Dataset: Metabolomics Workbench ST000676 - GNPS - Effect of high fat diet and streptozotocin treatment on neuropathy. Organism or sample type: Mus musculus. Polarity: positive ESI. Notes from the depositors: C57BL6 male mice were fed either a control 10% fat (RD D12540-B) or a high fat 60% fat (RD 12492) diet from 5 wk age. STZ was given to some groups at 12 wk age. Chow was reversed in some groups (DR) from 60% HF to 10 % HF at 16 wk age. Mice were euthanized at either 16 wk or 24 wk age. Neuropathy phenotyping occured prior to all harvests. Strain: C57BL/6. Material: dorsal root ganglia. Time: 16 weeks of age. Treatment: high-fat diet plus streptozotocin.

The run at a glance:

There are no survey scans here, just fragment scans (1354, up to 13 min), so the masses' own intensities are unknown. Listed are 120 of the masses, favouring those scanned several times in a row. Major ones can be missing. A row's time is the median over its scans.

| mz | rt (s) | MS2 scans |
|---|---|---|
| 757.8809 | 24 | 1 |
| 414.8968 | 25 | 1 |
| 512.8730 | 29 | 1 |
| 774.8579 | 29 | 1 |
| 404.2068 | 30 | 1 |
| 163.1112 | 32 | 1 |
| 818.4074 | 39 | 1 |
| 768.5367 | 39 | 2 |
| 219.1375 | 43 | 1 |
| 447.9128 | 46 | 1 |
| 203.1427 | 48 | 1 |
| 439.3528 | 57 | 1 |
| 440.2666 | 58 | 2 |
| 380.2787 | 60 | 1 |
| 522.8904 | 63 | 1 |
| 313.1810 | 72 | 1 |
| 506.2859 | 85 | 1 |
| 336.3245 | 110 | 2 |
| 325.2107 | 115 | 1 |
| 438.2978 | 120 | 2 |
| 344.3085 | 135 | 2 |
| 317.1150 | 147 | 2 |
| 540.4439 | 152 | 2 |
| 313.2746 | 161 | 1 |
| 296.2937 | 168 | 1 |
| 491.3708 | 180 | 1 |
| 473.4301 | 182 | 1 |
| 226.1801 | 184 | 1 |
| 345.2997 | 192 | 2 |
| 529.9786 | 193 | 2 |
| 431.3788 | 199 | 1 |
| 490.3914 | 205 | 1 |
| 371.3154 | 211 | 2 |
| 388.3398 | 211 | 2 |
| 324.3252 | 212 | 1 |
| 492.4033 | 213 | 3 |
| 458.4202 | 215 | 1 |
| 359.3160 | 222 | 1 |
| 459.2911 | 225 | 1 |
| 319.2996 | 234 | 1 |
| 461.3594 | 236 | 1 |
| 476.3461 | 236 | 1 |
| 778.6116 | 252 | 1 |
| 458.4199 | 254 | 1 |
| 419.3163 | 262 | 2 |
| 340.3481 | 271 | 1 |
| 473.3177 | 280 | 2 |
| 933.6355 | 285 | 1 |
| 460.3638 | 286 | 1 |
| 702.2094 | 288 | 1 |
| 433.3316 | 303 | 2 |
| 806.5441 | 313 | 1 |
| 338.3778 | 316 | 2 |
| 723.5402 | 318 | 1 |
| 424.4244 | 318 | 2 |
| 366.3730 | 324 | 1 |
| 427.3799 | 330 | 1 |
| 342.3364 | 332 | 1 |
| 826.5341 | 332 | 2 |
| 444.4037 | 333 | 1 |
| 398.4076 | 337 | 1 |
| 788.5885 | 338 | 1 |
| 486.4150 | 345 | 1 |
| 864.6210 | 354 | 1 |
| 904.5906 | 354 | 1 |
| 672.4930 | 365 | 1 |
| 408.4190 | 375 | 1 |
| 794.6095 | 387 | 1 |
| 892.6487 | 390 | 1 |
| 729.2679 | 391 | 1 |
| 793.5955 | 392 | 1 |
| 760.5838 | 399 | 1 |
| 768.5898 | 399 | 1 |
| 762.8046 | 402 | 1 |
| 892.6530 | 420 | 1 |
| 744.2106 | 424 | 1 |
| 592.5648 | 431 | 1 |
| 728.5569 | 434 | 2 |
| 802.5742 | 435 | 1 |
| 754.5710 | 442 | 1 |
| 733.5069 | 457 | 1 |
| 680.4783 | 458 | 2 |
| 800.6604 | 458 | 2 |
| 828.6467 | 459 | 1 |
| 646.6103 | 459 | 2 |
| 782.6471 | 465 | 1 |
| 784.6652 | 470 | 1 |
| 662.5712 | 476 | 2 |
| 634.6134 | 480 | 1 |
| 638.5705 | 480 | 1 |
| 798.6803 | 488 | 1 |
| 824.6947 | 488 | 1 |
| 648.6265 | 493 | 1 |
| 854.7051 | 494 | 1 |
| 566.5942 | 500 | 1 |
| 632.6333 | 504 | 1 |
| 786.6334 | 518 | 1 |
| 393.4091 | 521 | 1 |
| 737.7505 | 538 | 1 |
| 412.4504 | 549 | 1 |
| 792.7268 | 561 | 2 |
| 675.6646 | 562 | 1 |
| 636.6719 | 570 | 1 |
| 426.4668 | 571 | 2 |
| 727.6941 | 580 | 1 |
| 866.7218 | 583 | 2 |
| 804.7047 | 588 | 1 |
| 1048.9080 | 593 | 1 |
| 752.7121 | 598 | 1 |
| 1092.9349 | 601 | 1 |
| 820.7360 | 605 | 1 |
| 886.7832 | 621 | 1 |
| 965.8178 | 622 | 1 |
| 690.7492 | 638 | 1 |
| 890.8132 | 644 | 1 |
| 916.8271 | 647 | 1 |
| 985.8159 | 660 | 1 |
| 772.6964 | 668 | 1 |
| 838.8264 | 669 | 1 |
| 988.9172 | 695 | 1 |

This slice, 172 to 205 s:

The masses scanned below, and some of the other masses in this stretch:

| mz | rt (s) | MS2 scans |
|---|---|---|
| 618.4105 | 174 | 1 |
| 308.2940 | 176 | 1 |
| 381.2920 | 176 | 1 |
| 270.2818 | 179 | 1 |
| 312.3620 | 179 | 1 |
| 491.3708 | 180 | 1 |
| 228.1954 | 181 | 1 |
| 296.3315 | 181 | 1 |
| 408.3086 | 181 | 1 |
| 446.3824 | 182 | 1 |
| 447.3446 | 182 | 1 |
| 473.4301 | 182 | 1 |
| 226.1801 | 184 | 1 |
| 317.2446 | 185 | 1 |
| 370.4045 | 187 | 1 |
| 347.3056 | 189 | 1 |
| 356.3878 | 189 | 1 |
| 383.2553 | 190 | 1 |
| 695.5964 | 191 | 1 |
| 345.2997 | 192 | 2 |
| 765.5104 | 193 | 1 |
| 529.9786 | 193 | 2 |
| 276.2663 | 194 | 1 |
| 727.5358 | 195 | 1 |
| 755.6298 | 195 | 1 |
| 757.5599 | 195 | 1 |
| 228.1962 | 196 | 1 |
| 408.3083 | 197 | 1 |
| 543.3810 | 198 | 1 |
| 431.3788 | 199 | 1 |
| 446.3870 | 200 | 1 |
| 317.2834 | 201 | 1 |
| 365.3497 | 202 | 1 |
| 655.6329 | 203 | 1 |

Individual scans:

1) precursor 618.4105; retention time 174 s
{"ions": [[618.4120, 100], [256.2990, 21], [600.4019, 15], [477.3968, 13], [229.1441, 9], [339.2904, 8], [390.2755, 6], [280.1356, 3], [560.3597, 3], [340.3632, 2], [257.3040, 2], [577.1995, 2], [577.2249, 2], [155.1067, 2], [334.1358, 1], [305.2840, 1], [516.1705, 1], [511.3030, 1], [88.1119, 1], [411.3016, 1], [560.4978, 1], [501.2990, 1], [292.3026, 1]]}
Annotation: Fragments are those of a phosphatidylethanolamine. Mass fits PE 27:2, C32H60NO8P, as [M+H]+. Sum composition; the individual chains are not resolved.
Fragment ions: 155.1067 C9H15O2+ | 229.1441 C12H21O4+ | 256.2990 C17H38N+ | 280.1356 C18H18NO2+ | 305.2840 C21H37O+ | 339.2904 C21H39O3+ | 390.2755 C20H41NO4P+ | 477.3968 C30H53O4+ | 600.4019 C32H59NO7P+ | 618.4120 C32H61NO8P+ precursor

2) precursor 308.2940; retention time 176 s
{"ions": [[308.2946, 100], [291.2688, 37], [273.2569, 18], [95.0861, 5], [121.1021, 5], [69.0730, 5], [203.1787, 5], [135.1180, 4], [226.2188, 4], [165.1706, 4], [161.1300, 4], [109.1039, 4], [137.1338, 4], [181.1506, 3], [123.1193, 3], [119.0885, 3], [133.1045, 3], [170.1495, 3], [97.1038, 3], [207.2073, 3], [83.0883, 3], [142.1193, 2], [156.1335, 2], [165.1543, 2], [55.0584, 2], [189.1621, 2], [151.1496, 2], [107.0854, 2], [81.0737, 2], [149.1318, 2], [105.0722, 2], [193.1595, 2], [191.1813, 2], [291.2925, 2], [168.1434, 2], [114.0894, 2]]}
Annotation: Composition C20H38NO+; not identified further. This scan alone may not settle the call.
Fragment ions: 95.0861 C7H11+ | 107.0854 C8H11+ | 121.1021 C9H13+ | 135.1180 C10H15+ | 137.1338 C10H17+ | 149.1318 C11H17+ | 193.1595 C13H21O+ | 273.2569 C20H33+ | 291.2688 C20H35O+ | 308.2946 C20H38NO+ precursor

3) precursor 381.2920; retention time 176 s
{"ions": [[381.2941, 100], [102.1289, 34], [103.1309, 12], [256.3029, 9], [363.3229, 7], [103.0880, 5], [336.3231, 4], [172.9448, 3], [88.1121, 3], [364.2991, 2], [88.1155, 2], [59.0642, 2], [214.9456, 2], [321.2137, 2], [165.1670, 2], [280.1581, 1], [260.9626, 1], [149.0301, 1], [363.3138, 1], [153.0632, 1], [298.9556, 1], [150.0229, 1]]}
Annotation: Small ions: 102.1289 C6H16N+, 88.1121 C5H14N+. No formula scored well. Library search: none.

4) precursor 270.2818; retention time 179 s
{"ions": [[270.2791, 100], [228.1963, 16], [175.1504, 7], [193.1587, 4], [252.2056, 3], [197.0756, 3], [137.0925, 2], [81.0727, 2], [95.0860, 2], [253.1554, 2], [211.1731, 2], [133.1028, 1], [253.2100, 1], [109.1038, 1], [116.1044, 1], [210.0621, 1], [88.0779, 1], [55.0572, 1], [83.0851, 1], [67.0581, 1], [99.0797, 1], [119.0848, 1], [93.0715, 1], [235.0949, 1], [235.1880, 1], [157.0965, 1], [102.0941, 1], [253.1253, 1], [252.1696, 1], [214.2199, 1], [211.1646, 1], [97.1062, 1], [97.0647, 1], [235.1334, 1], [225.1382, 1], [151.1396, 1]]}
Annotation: No formula scored well. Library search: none.

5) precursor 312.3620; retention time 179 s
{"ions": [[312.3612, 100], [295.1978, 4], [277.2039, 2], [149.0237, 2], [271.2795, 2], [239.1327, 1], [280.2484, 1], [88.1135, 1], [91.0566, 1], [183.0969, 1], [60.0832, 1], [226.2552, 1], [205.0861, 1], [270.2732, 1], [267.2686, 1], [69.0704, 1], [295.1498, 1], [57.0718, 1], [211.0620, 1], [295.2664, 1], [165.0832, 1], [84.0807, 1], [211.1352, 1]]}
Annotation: Small ions: 84.0807 C5H10N+, 69.0704 C5H9+. No formula scored well. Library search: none.

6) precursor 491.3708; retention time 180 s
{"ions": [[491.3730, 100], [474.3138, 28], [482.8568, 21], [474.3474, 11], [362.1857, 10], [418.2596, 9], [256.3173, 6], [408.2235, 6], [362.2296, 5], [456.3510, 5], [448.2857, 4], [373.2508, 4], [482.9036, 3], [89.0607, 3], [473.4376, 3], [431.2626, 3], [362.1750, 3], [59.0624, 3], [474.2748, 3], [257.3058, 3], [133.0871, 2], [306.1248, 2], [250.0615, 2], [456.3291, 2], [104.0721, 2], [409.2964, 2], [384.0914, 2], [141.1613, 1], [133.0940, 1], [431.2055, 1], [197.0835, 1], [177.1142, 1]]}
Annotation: Neutral losses: NH3 to 474.3474. Small ions: 89.0607 C4H9O2+. No formula scored well. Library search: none.

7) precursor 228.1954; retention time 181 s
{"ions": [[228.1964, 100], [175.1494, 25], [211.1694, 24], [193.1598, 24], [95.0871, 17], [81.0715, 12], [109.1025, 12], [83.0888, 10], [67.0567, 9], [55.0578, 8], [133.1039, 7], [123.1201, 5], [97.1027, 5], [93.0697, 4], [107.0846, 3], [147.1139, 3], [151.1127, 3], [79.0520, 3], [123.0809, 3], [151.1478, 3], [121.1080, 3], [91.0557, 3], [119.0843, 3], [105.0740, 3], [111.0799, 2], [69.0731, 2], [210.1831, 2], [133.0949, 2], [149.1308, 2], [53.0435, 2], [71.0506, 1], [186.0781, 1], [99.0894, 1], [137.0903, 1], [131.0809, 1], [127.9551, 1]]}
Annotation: Neutral losses: NH3 to 211.1694, H2O + NH3 to 193.1598. Candidate ion formulas, none certain: C13H26NO2+, score 0.94. Top candidate: [M+H]+ of C13H25NO2. If C13H26NO2+: fragments: 211.1694 C13H23O2+, 193.1598 C13H21O+, 175.1494 C13H19+, 151.1478 C11H19+, 151.1127 C10H15O+, 123.0809 C8H11O+, 111.0799 C7H11O+, 109.1025 C8H13+, 107.0846 C8H11+, 93.0697 C7H9+. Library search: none.

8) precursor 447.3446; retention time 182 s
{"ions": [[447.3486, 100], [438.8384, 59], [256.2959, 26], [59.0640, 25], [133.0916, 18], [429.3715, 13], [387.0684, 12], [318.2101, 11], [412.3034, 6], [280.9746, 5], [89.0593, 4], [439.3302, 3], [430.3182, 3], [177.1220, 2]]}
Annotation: Tentative composition C28H47O4+. This scan alone may not settle the call.

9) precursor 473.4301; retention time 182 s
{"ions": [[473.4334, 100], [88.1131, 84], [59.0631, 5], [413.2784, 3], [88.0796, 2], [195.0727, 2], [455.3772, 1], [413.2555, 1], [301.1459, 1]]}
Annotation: Small ions: 88.1131 C5H14N+. Candidate ion formulas, none certain: C27H57N2O4+, score 0.33. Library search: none.

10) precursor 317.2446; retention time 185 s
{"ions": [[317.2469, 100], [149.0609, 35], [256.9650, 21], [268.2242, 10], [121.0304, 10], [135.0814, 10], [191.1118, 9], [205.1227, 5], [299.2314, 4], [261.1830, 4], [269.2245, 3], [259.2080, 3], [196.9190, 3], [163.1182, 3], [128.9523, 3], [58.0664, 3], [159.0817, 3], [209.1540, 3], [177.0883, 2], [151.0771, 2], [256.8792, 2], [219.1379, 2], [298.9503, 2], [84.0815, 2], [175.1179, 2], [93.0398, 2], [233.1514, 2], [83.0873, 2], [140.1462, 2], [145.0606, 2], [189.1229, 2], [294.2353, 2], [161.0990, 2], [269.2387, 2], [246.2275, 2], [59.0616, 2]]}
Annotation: Tentative composition C21H33O2+. This scan alone may not settle the call.

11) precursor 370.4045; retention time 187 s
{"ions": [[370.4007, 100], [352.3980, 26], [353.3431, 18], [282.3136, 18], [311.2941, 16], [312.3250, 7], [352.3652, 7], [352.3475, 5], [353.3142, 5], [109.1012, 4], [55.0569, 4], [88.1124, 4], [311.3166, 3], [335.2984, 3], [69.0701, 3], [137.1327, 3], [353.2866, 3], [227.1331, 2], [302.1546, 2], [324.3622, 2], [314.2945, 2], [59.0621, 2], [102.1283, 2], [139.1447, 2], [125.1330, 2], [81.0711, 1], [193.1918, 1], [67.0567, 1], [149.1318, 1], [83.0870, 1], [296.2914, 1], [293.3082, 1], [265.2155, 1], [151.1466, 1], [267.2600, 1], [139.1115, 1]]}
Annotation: Small ions: 137.1327 C10H17+, 125.1330 C9H17+, 109.1012 C8H13+, 102.1283 C6H16N+, 88.1124 C5H14N+, 81.0711 C6H9+, 69.0701 C5H9+. No formula scored well. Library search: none.

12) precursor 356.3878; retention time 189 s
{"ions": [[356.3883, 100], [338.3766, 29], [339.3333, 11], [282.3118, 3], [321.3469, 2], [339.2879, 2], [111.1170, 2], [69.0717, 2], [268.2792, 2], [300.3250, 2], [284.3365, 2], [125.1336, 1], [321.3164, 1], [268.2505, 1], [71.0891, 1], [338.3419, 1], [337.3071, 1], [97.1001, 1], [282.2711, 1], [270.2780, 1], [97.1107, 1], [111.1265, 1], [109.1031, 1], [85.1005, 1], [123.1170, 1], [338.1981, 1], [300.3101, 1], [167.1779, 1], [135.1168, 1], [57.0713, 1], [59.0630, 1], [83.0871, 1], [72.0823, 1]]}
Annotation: C23H50NO+; most likely C23H49NO as [M+H]+. No structure assigned.
Structure candidates for C23H49NO [M+H]+, most likely first: 23-aminotricosan-1-ol, NCCCCCCCCCCCCCCCCCCCCCCCO, p=0.07 | 1-aminotricosan-2-ol, CCCCCCCCCCCCCCCCCCCCCC(O)CN, p=0.03 | not listed, p=0.90
Fragment ions: 111.1170 C8H15+ | 125.1336 C9H17+ | 300.3250 C19H42NO+ | 338.3766 C23H48N+ | 356.3883 C23H50NO+ precursor

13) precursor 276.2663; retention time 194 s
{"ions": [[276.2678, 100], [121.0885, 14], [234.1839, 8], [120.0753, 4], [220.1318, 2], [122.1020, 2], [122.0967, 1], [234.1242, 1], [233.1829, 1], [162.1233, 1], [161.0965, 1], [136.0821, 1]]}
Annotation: No formula scored well. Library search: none.

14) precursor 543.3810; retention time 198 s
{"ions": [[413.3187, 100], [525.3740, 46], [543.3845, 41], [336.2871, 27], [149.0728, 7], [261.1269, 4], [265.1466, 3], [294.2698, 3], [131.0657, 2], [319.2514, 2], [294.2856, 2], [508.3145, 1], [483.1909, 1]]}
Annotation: C29H55N2O5S+; most likely C29H54N2O5S as [M+H]+. No structure assigned.
Structure candidates for C29H54N2O5S [M+H]+, most likely first: CCCCCCCCC=CCCCCCCCC(=O)SCCNC(=O)CCNC(=O)C(O)C(C)(C)CO (in silico), p=0.17 | not listed, p=0.83
Fragment ions: 525.3740 C29H53N2O4S+ | 543.3845 C29H55N2O5S+ precursor

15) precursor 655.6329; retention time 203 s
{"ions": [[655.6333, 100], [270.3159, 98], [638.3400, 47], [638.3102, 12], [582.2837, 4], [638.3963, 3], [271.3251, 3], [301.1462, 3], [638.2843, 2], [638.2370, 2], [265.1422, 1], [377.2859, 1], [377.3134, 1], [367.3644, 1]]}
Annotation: Tentative composition C40H83N2O4+. Another ion of the same compound would help confirm this.
Fragment ions: 270.3159 C18H40N+ | 655.6333 C40H83N2O4+ precursor

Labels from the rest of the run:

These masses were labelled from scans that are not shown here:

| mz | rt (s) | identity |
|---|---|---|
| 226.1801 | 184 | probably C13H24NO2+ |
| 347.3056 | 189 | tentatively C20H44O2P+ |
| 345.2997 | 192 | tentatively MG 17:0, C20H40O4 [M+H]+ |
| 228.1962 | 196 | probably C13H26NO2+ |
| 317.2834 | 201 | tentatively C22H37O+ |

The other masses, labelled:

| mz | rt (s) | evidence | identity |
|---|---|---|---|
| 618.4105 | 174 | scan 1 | PE 27:2, C32H60NO8P [M+H]+ |
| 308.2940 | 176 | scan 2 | probably C20H38NO+ |
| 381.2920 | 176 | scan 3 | not assigned |
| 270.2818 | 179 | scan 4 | not assigned |
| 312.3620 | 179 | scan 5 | not assigned |
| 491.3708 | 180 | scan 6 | not assigned |
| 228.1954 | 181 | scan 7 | not assigned |
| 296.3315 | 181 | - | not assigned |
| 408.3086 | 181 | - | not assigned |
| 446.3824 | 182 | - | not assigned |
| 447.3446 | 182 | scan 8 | tentatively C28H47O4+ |
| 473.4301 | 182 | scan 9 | not assigned |
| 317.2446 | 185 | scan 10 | tentatively C21H33O2+ |
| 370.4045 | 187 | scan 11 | not assigned |
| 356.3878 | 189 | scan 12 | probably C23H49NO [M+H]+ |
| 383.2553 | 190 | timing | probably [M+K]+ of the molecule that gives 345.2997 (tentatively MG 17:0) |
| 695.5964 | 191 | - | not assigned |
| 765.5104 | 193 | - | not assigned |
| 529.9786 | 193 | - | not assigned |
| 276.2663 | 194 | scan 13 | not assigned |
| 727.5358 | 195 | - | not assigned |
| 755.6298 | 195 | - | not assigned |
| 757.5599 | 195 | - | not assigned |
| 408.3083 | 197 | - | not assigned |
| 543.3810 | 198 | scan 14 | probably C29H54N2O5S [M+H]+ |
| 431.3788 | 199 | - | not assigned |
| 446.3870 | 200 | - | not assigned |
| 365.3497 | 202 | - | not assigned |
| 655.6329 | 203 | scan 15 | tentatively C40H83N2O4+ |

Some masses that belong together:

- At 192 s, 2 masses probably come from one molecule, tentatively MG 17:0 (C20H40O4): 345.2997 [M+H]+ and 383.2553 [M+K]+.